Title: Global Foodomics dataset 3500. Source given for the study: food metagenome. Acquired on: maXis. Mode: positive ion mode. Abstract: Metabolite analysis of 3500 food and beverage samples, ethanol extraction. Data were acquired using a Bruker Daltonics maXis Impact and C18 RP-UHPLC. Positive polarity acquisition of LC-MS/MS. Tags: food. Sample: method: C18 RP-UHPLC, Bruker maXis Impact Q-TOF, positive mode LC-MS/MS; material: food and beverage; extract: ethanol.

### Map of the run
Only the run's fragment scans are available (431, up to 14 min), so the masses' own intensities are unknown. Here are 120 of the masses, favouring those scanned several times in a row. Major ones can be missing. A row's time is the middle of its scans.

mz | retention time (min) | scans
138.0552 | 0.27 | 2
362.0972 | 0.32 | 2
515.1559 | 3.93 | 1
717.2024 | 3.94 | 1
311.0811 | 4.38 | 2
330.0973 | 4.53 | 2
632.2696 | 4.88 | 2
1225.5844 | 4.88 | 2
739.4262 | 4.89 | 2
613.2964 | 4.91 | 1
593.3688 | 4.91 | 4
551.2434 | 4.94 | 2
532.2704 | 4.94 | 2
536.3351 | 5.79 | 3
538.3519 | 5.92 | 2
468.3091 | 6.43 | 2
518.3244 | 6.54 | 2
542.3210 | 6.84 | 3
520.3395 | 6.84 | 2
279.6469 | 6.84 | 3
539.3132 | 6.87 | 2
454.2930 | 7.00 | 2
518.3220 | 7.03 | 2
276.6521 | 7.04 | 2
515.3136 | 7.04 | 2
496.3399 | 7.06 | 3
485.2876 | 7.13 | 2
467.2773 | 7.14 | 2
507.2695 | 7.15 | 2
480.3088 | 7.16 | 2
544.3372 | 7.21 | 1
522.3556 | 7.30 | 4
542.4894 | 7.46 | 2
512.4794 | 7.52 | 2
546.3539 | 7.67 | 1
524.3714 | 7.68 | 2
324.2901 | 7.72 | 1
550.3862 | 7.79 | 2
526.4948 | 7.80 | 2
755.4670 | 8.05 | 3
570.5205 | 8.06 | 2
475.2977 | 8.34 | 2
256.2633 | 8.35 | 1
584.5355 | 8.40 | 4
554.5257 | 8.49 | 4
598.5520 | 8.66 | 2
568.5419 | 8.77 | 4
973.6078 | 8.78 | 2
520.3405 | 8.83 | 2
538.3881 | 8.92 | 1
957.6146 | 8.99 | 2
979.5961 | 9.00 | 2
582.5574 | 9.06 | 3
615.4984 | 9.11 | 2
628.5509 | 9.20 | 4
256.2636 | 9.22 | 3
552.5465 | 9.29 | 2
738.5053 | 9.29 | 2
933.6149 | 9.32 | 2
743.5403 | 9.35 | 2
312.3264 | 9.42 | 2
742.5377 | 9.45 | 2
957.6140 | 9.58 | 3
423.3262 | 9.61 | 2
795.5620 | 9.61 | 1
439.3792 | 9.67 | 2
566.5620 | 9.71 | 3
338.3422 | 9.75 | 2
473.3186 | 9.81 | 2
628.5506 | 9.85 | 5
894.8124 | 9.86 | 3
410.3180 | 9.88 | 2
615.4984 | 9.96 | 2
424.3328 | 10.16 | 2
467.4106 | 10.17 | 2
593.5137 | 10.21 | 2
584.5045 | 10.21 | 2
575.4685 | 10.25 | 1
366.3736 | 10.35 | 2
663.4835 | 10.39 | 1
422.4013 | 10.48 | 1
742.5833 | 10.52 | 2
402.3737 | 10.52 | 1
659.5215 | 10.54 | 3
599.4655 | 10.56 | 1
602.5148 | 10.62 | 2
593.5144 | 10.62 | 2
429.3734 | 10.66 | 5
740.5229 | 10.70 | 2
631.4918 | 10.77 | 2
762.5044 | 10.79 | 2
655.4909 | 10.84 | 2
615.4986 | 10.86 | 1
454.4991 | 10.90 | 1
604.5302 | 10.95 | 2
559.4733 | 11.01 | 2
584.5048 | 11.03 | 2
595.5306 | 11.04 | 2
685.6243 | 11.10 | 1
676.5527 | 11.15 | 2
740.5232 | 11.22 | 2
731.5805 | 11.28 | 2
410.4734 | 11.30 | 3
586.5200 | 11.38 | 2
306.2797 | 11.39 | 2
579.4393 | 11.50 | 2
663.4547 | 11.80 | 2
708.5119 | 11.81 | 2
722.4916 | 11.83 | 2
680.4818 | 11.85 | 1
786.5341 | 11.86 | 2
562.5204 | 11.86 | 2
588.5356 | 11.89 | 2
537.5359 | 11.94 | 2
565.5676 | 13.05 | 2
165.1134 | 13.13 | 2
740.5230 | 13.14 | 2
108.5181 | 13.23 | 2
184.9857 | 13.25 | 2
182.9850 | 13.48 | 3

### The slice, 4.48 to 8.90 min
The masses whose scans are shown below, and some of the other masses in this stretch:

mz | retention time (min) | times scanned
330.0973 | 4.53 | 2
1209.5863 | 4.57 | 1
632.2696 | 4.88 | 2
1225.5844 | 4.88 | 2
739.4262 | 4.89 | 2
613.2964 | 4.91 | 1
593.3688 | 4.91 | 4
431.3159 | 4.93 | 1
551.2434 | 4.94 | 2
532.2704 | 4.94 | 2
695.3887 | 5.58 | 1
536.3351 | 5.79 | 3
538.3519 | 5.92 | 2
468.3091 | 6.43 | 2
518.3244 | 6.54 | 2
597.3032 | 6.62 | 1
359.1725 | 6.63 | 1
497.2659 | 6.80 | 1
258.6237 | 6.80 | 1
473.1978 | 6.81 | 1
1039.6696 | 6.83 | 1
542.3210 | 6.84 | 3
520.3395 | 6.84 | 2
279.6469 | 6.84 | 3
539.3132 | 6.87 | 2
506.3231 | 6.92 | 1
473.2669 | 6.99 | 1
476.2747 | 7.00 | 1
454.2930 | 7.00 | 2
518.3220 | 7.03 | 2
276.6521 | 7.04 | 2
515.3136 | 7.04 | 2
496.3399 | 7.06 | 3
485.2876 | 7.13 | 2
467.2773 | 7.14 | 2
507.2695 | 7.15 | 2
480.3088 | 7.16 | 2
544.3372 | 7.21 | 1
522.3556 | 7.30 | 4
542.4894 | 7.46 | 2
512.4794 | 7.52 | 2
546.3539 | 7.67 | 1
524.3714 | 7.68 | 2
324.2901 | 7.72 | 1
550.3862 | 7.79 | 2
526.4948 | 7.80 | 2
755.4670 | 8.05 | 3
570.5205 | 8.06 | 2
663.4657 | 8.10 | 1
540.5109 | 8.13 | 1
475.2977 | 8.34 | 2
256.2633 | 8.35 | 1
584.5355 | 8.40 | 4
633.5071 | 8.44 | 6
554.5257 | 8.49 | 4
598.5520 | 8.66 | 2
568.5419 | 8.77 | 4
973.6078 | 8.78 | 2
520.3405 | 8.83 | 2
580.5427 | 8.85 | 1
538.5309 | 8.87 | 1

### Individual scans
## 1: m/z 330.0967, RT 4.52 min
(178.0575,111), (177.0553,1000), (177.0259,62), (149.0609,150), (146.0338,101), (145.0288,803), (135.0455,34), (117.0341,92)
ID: Composition C17H16NO6+; not identified further.
Fragment ions:
- 117.0341 C8H5O+
- 145.0288 C9H5O2+
- 149.0609 C9H9O2+
- 177.0553 C10H9O3+

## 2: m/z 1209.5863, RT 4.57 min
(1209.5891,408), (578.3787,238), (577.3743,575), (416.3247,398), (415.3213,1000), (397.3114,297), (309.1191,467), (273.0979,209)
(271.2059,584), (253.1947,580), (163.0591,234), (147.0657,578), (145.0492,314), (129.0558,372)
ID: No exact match. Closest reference: a known compound, CC1OC(OC2C(CO)OC(OC3CCC4(C)C(=CCC5C4CCC4(C)C5CC5OC6(CCC(C)(COC7OC(CO)C(O)C(O)C7O)O6)C(C)C54)C3)C(OC3OC(CO)C(O)C(OC4OC(CO)C(O)C(O)C4O)C3O)C2O)C(O)C(O)C1O ([M+H]+ 1225.5848), shifted by -15.9949 (-O). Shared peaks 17, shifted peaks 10. So [M+H]+ of C57H92O27. Suggests one oxygen fewer (a deoxy form). The formula is firmer than the structure.
Fragment ions:
- 129.0558 C6H9O3+
- 145.0492 C6H9O4+
- 147.0657 C6H11O4+
- 253.1947 C19H25+
- 271.2059 C19H27O+
- 273.0979 C12H17O7+
- 309.1191 C12H21O9+
- 397.3114 C27H41O2+
- 415.3213 C27H43O3+
- 1209.5891 C57H93O27+ (precursor)

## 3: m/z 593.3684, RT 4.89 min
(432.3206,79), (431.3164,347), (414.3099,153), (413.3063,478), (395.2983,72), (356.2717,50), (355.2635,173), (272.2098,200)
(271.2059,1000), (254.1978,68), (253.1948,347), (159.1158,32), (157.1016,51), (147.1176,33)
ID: [M+H]+ of C33H52O9; a weak lead is CC1C2C(CC3C4CC=C5CC(O)CCC5(C)C4CCC32C)OC12CCC(C)(COC1OC(CO)C(O)C(O)C1O)O2 or something close to it. Class: Steroids and steroid derivatives.
Fragment ions:
- 157.1016 C12H13+
- 253.1948 C19H25+
- 271.2059 C19H27O+
- 355.2635 C24H35O2+
- 413.3063 C27H41O3+
- 431.3164 C27H43O4+

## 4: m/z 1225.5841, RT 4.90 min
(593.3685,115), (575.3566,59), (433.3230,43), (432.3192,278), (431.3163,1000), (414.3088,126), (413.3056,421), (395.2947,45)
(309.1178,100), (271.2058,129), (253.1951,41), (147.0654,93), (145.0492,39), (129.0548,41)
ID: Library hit: CC1OC(OC2C(CO)OC(OC3CCC4(C)C(=CCC5C4CCC4(C)C5CC5OC6(CCC(C)(COC7OC(CO)C(O)C(O)C7O)O6)C(C)C54)C3)C(OC3OC(CO)C(O)C(OC4OC(CO)C(O)C(O)C4O)C3O)C2O)C(O)C(O)C1O; C57H92O28; [M+H]+. No standard was run, so an isomer is possible.
Fragment ions:
- 129.0548 C6H9O3+
- 145.0492 C6H9O4+
- 147.0654 C6H11O4+
- 253.1951 C19H25+
- 271.2058 C19H27O+
- 309.1178 C12H21O9+
- 395.2947 C27H39O2+
- 413.3056 C27H41O3+
- 431.3163 C27H43O4+

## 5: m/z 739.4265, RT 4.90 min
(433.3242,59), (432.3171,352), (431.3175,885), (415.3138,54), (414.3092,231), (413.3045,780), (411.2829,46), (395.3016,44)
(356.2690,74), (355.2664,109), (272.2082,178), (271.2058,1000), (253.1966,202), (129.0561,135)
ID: [M+H]+ of C39H62O13; a weak lead is CC1OC(OC2C(OC3CCC4(C)C(=CCC5C4CCC4(C)C5CC5OC6(CCC(CO)CO6)C(C)C54)C3)OC(CO)C(O)C2O)C(O)C(O)C1O or something close to it. Class: Steroids and steroid derivatives.
Fragment ions:
- 253.1966 C19H25+
- 271.2058 C19H27O+
- 395.3016 C20H43O7+
- 413.3045 C27H41O3+
- 431.3175 C27H43O4+

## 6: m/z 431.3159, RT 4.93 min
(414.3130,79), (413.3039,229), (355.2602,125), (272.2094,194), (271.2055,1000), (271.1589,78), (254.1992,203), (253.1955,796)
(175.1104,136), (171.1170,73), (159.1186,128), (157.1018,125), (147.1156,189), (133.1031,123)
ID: Best ion formula, uncertain: C27H43O4+. Possibly formed in the source.
Fragment ions:
- 157.1018 C12H13+
- 171.1170 C13H15+
- 253.1955 C19H25+
- 271.2055 C19H27O+
- 413.3039 C27H41O3+ loss of H2O

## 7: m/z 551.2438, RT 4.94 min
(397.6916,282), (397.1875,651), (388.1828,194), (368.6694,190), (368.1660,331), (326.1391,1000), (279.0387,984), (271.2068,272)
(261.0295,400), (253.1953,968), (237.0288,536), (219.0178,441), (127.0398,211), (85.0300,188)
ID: Fragments with one fitting formula: 127.0398 C6H7O3+. No formula scored well. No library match.

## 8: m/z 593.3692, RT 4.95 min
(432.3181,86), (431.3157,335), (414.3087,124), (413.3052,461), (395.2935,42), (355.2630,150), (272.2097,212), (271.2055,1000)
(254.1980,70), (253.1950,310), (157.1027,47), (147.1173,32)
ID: [M+H]+ of C33H52O9; a weak lead is CC1C2C(CC3C4CC=C5CC(O)CCC5(C)C4CCC32C)OC12CCC(C)(COC1OC(CO)C(O)C(O)C1O)O2 or something close to it. Class: Steroids and steroid derivatives.
Fragment ions:
- 253.1950 C19H25+
- 271.2055 C19H27O+
- 355.2630 C24H35O2+
- 395.2935 C27H39O2+
- 413.3052 C27H41O3+
- 431.3157 C27H43O4+

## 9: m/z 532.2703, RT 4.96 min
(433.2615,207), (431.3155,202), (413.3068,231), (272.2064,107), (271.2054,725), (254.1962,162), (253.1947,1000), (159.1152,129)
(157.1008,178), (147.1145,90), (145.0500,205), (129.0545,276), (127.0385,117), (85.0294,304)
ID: Fragments with one fitting formula: 157.1008 C12H13+, 85.0294 C4H5O2+. No formula scored well. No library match.

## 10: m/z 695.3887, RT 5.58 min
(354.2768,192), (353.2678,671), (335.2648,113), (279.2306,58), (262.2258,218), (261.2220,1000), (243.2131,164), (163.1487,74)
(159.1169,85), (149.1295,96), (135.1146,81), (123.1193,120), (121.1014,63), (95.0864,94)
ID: Best ion formula, uncertain: C33H59O15+.
Fragment ions:
- 95.0864 C7H11+
- 121.1014 C9H13+
- 159.1169 C12H15+
- 163.1487 C12H19+
- 261.2220 C18H29O+
- 353.2678 C21H37O4+

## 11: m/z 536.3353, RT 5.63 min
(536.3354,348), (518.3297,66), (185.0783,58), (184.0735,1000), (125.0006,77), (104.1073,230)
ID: A weak lead: LPC 18:2;O, C26H50NO8P, [M+H]+.
Fragment ions:
- 104.1073 C5H14NO+
- 125.0006 C2H6O4P+
- 184.0735 C5H15NO4P+
- 536.3354 C26H51NO8P+ (precursor)

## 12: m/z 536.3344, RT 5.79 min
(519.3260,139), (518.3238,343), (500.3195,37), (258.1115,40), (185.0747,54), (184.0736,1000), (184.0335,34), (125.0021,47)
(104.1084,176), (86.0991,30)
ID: Likely formula C26H50NO8P ([M+H]+, ion C26H51NO8P+). Class: Glycerophospholipids.
Fragment ions:
- 184.0736 C5H15NO4P+
- 518.3238 C26H49NO7P+ loss of H2O

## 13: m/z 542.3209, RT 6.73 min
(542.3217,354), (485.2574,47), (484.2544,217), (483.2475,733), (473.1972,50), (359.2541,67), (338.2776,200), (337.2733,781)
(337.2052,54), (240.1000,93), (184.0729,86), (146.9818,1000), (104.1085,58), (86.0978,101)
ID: Likely formula C26H50NO7P ([M+Na]+, ion C26H50NNaO7P+). Class: Glycerophospholipids.
Fragment ions:
- 146.9818 C2H5NaO4P+
- 483.2475 C23H41NaO7P+ loss of C3H9N

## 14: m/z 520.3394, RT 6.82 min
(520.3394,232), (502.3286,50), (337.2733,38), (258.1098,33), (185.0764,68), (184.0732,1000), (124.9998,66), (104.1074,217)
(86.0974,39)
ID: Elutes with scan 13, and the two masses fit one molecule, C26H50NO7P, as [M+Na]+ there and [M+H]+ here. LPC 18:2, C26H50NO7P, [M+H]+; lysophosphatidylcholine by its class-specific fragments.
Fragment ions:
- 104.1074 C5H14NO+
- 124.9998 C2H6O4P+
- 184.0732 C5H15NO4P+
- 502.3286 C26H49NO6P+ loss of H2O
- 520.3394 C26H51NO7P+ (precursor)

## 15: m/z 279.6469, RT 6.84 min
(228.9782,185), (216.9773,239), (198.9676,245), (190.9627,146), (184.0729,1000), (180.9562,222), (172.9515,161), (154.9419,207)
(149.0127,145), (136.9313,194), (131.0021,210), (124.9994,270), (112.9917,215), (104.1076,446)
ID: Likely inorganic or metal-containing ion. A better scan would help confirm this.

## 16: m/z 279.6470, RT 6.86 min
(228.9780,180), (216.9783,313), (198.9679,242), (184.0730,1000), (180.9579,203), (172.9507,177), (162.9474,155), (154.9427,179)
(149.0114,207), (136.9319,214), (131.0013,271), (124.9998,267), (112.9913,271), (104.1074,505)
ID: Likely inorganic or metal-containing ion. A better scan would help confirm this.

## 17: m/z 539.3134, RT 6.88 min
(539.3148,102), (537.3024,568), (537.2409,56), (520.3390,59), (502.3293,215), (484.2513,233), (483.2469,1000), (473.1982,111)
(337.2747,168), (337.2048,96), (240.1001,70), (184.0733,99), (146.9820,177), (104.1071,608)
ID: Best ion formula, uncertain: C27H49NaO7P+. Another ion of the same compound would help confirm this.

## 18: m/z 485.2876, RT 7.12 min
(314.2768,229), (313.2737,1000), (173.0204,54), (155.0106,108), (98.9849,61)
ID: [M+H]+ of LPG 16:0, C22H45O9P; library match, given at the level the spectrum supports.
Fragment ions:
- 155.0106 C3H8O5P+
- 313.2737 C19H37O3+

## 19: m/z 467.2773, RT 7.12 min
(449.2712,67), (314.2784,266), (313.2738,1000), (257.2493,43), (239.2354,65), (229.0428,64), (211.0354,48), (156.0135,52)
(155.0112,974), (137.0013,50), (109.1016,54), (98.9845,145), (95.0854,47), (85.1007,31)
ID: Comes out with scan 18, and together they fit one molecule, C22H45O9P, as [M+H]+ there and [M+H-H2O]+ here. The ion is then C22H44O8P+.
Fragment ions:
- 95.0854 C7H11+
- 98.9845 H4O4P+
- 109.1016 C8H13+
- 155.0112 C3H8O5P+
- 257.2493 C16H33O2+
- 313.2738 C19H37O3+

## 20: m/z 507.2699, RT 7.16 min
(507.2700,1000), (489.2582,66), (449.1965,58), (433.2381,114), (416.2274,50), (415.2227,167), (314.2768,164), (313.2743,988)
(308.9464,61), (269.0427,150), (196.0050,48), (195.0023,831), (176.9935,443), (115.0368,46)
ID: Comes out with scan 18, and together they fit one molecule, C22H45O9P, as [M+H]+ there and [M+Na]+ here. Probably LPG 16:0, C22H45O9P, as [M+Na]+.
Fragment ions:
- 115.0368 C3H8NaO3+
- 176.9935 C3H7NaO5P+
- 195.0023 C3H9NaO6P+
- 313.2743 C19H37O3+
- 415.2227 C19H37NaO6P+ loss of C3H8O3
- 433.2381 C21H38O7P+
- 489.2582 C22H43NaO8P+ loss of H2O
- 507.2700 C22H45NaO9P+ (precursor)

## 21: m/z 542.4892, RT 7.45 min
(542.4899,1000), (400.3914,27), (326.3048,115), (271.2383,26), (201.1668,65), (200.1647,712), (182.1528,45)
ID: Best ion formula, uncertain: C31H64N3O4+.
Fragment ions:
- 200.1647 C11H22NO2+
- 326.3048 C20H40NO2+
- 542.4899 C31H64N3O4+ (precursor)

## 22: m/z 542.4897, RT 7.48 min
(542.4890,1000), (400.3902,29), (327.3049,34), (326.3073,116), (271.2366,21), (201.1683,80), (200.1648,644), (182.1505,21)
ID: Best ion formula, uncertain: C31H64N3O4+.
Fragment ions:
- 200.1648 C11H22NO2+
- 326.3073 C20H40NO2+
- 400.3902 C23H50N3O2+
- 542.4890 C31H64N3O4+ (precursor)

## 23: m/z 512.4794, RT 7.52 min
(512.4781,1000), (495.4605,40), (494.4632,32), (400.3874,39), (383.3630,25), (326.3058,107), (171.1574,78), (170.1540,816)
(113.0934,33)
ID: Best ion formula, uncertain: C30H62N3O3+.
Fragment ions:
- 170.1540 C10H20NO+
- 326.3058 C20H40NO2+
- 512.4781 C30H62N3O3+ (precursor)

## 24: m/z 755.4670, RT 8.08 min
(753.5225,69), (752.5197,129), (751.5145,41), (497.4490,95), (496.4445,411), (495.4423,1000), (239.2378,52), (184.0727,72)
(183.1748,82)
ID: Formula candidates: C44H68O8P+, score 0.10. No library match.

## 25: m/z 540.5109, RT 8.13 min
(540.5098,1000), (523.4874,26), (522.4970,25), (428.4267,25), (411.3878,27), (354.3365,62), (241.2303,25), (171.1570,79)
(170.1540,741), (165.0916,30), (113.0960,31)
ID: Best ion formula, uncertain: C32H66N3O3+.
Fragment ions:
- 113.0960 C7H13O+
- 165.0916 C10H13O2+
- 170.1540 C10H20NO+
- 354.3365 C22H44NO2+
- 540.5098 C32H66N3O3+ (precursor)

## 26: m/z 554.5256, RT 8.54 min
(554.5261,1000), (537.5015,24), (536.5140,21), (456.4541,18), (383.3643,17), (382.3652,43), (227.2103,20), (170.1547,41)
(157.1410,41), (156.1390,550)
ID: Formula candidates: C33H68N3O3+, score 0.72. If right, neutral C33H67N3O3, [M+H]+. Under C33H68N3O3+: assigned ions: 537.5015 C33H65N2O3+, 170.1547 C10H20NO+, 156.1390 C9H18NO+. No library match.

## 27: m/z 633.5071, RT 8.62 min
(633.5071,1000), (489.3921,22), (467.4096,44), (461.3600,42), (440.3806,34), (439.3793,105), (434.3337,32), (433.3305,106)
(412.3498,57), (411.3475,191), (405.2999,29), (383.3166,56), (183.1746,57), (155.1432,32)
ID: Likely formula C37H70O6 ([M+Na]+, ion C37H70NaO6+). Class: Glycerolipids.
Fragment ions:
- 155.1432 C10H19O+
- 183.1746 C12H23O+
- 383.3166 C23H43O4+
- 405.2999 C23H42NaO4+
- 433.3305 C25H46NaO4+
- 461.3600 C27H50NaO4+
- 489.3921 C29H54NaO4+
- 633.5071 C37H70NaO6+ (precursor)

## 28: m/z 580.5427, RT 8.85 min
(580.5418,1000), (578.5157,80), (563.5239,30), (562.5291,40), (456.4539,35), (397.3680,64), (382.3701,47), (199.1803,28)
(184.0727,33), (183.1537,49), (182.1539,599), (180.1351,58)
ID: Formula candidates: C40H70NO+, score 0.13. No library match.

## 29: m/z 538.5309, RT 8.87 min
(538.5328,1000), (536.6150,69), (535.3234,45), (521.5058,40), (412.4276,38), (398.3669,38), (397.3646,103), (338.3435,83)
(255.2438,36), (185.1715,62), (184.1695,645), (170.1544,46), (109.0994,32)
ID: Likely formula C33H67N3O2 ([M+H]+, ion C33H68N3O2+). Class: Fatty Acyls.
Ranked candidates for C33H67N3O2 [M+H]+:
- CCCCCCCCCCCCCCCCCC(=O)NCCCCNCCCNC(=O)CCCCCCC (in silico) (0.18)
- something else (0.82)
Fragment ions:
- 170.1544 C10H20NO+
- 184.1695 C11H22NO+
- 255.2438 C15H31N2O+
- 338.3435 C22H44NO+
- 412.4276 C25H54N3O+
- 521.5058 C33H65N2O2+ loss of NH3
- 538.5328 C33H68N3O2+ (precursor)

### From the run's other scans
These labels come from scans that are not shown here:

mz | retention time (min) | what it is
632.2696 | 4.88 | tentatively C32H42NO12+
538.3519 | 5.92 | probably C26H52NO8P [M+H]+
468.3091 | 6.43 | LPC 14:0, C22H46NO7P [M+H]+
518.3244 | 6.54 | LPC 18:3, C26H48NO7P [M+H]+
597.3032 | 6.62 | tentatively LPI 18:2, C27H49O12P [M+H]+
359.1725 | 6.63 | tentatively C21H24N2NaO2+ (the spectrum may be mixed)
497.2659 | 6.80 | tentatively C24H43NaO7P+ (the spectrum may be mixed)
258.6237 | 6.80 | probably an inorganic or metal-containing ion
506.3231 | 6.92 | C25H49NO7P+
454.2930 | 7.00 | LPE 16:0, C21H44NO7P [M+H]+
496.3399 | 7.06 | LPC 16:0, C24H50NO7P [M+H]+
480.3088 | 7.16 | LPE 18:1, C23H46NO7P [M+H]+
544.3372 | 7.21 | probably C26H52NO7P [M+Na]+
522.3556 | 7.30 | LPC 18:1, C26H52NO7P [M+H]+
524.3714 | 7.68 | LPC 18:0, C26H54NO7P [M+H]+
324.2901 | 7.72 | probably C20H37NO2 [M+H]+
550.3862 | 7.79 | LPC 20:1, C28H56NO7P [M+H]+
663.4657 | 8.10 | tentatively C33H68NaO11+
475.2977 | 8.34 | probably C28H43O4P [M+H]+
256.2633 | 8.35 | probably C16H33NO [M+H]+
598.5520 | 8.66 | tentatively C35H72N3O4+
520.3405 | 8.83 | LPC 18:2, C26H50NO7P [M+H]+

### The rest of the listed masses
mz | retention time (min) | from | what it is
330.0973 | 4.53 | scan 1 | C17H16NO6+
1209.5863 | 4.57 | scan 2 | probably C57H92O27 [M+H]+
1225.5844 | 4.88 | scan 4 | putatively CC1OC(OC2C(CO)OC(OC3CCC4(C)C(=CCC5C4CCC4(C)C5CC5OC6(CCC(C)(COC7OC(CO)C(O)C(O)C7O)O6)C(C)C54)C3)C(OC3OC(CO)C(O)C(OC4OC(CO)C(O)C(O)C4O)C3O)C2O)C(O)C(O)C1O or an isomer, C57H92O28 [M+H]+
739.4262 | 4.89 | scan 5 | tentatively CC1OC(OC2C(OC3CCC4(C)C(=CCC5C4CCC4(C)C5CC5OC6(CCC(CO)CO6)C(C)C54)C3)OC(CO)C(O)C2O)C(O)C(O)C1O or an isomer, C39H62O13 [M+H]+
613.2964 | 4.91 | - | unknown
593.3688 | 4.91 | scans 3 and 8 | tentatively CC1C2C(CC3C4CC=C5CC(O)CCC5(C)C4CCC32C)OC12CCC(C)(COC1OC(CO)C(O)C(O)C1O)O2 or an isomer, C33H52O9 [M+H]+
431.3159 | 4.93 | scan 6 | tentatively C27H43O4+
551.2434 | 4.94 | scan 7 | unknown
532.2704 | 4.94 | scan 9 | unknown
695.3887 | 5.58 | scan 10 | tentatively C33H59O15+
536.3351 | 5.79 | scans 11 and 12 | tentatively LPC 18:2;O, C26H50NO8P [M+H]+
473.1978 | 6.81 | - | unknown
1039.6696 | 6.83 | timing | probably [2M+H]+ of the molecule that gives 520.3395 (LPC 18:2)
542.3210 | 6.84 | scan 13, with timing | probably [M+Na]+ of the molecule that gives 520.3395 (LPC 18:2)
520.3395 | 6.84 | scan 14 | LPC 18:2, C26H50NO7P [M+H]+
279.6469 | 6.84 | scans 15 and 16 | probably an inorganic or metal-containing ion
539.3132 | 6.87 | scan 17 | tentatively C27H49NaO7P+
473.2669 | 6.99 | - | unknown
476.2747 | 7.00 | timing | probably [M+Na]+ of the molecule that gives 454.2930 (LPE 16:0)
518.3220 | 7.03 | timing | probably [M+Na]+ of the molecule that gives 496.3399 (LPC 16:0)
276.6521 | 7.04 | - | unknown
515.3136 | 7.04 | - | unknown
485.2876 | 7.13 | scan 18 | putatively LPG 16:0, C22H45O9P [M+H]+
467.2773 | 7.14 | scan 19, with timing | probably [M+H-H2O]+ of the molecule that gives 485.2876 (putatively LPG 16:0)
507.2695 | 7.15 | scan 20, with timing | probably [M+Na]+ of the molecule that gives 485.2876 (putatively LPG 16:0)
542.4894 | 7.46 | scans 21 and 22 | tentatively C31H64N3O4+
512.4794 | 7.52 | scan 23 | tentatively C30H62N3O3+
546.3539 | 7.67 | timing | probably [M+Na]+ of the molecule that gives 524.3714 (LPC 18:0)
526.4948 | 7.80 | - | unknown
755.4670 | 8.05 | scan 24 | unknown
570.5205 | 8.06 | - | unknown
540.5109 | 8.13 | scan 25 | tentatively C32H66N3O3+
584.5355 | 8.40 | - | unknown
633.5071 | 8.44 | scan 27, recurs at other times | probably C37H70O6 [M+Na]+ (perhaps background, or a peak's tail)
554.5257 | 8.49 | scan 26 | unknown
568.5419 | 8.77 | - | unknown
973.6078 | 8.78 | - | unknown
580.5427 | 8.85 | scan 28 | unknown
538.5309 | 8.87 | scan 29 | probably C33H67N3O2 [M+H]+

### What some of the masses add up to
- At 6.84 min, 3 masses probably come from one molecule, LPC 18:2 (C26H50NO7P): 520.3395 [M+H]+, 542.3210 [M+Na]+ and 1039.6696 [2M+H]+.
- At 7.00 min, 2 masses probably come from one molecule, LPE 16:0 (C21H44NO7P): 454.2930 [M+H]+ and 476.2747 [M+Na]+.
- At 7.06 min, 2 masses probably come from one molecule, LPC 16:0 (C24H50NO7P): 496.3399 [M+H]+ and 518.3220 [M+Na]+.
- At 7.13 min, 3 masses probably come from one molecule, putatively LPG 16:0 (C22H45O9P): 485.2876 [M+H]+, 507.2695 [M+Na]+ and 467.2773 [M+H-H2O]+.
- At 7.68 min, 2 masses probably come from one molecule, LPC 18:0 (C26H54NO7P): 524.3714 [M+H]+ and 546.3539 [M+Na]+.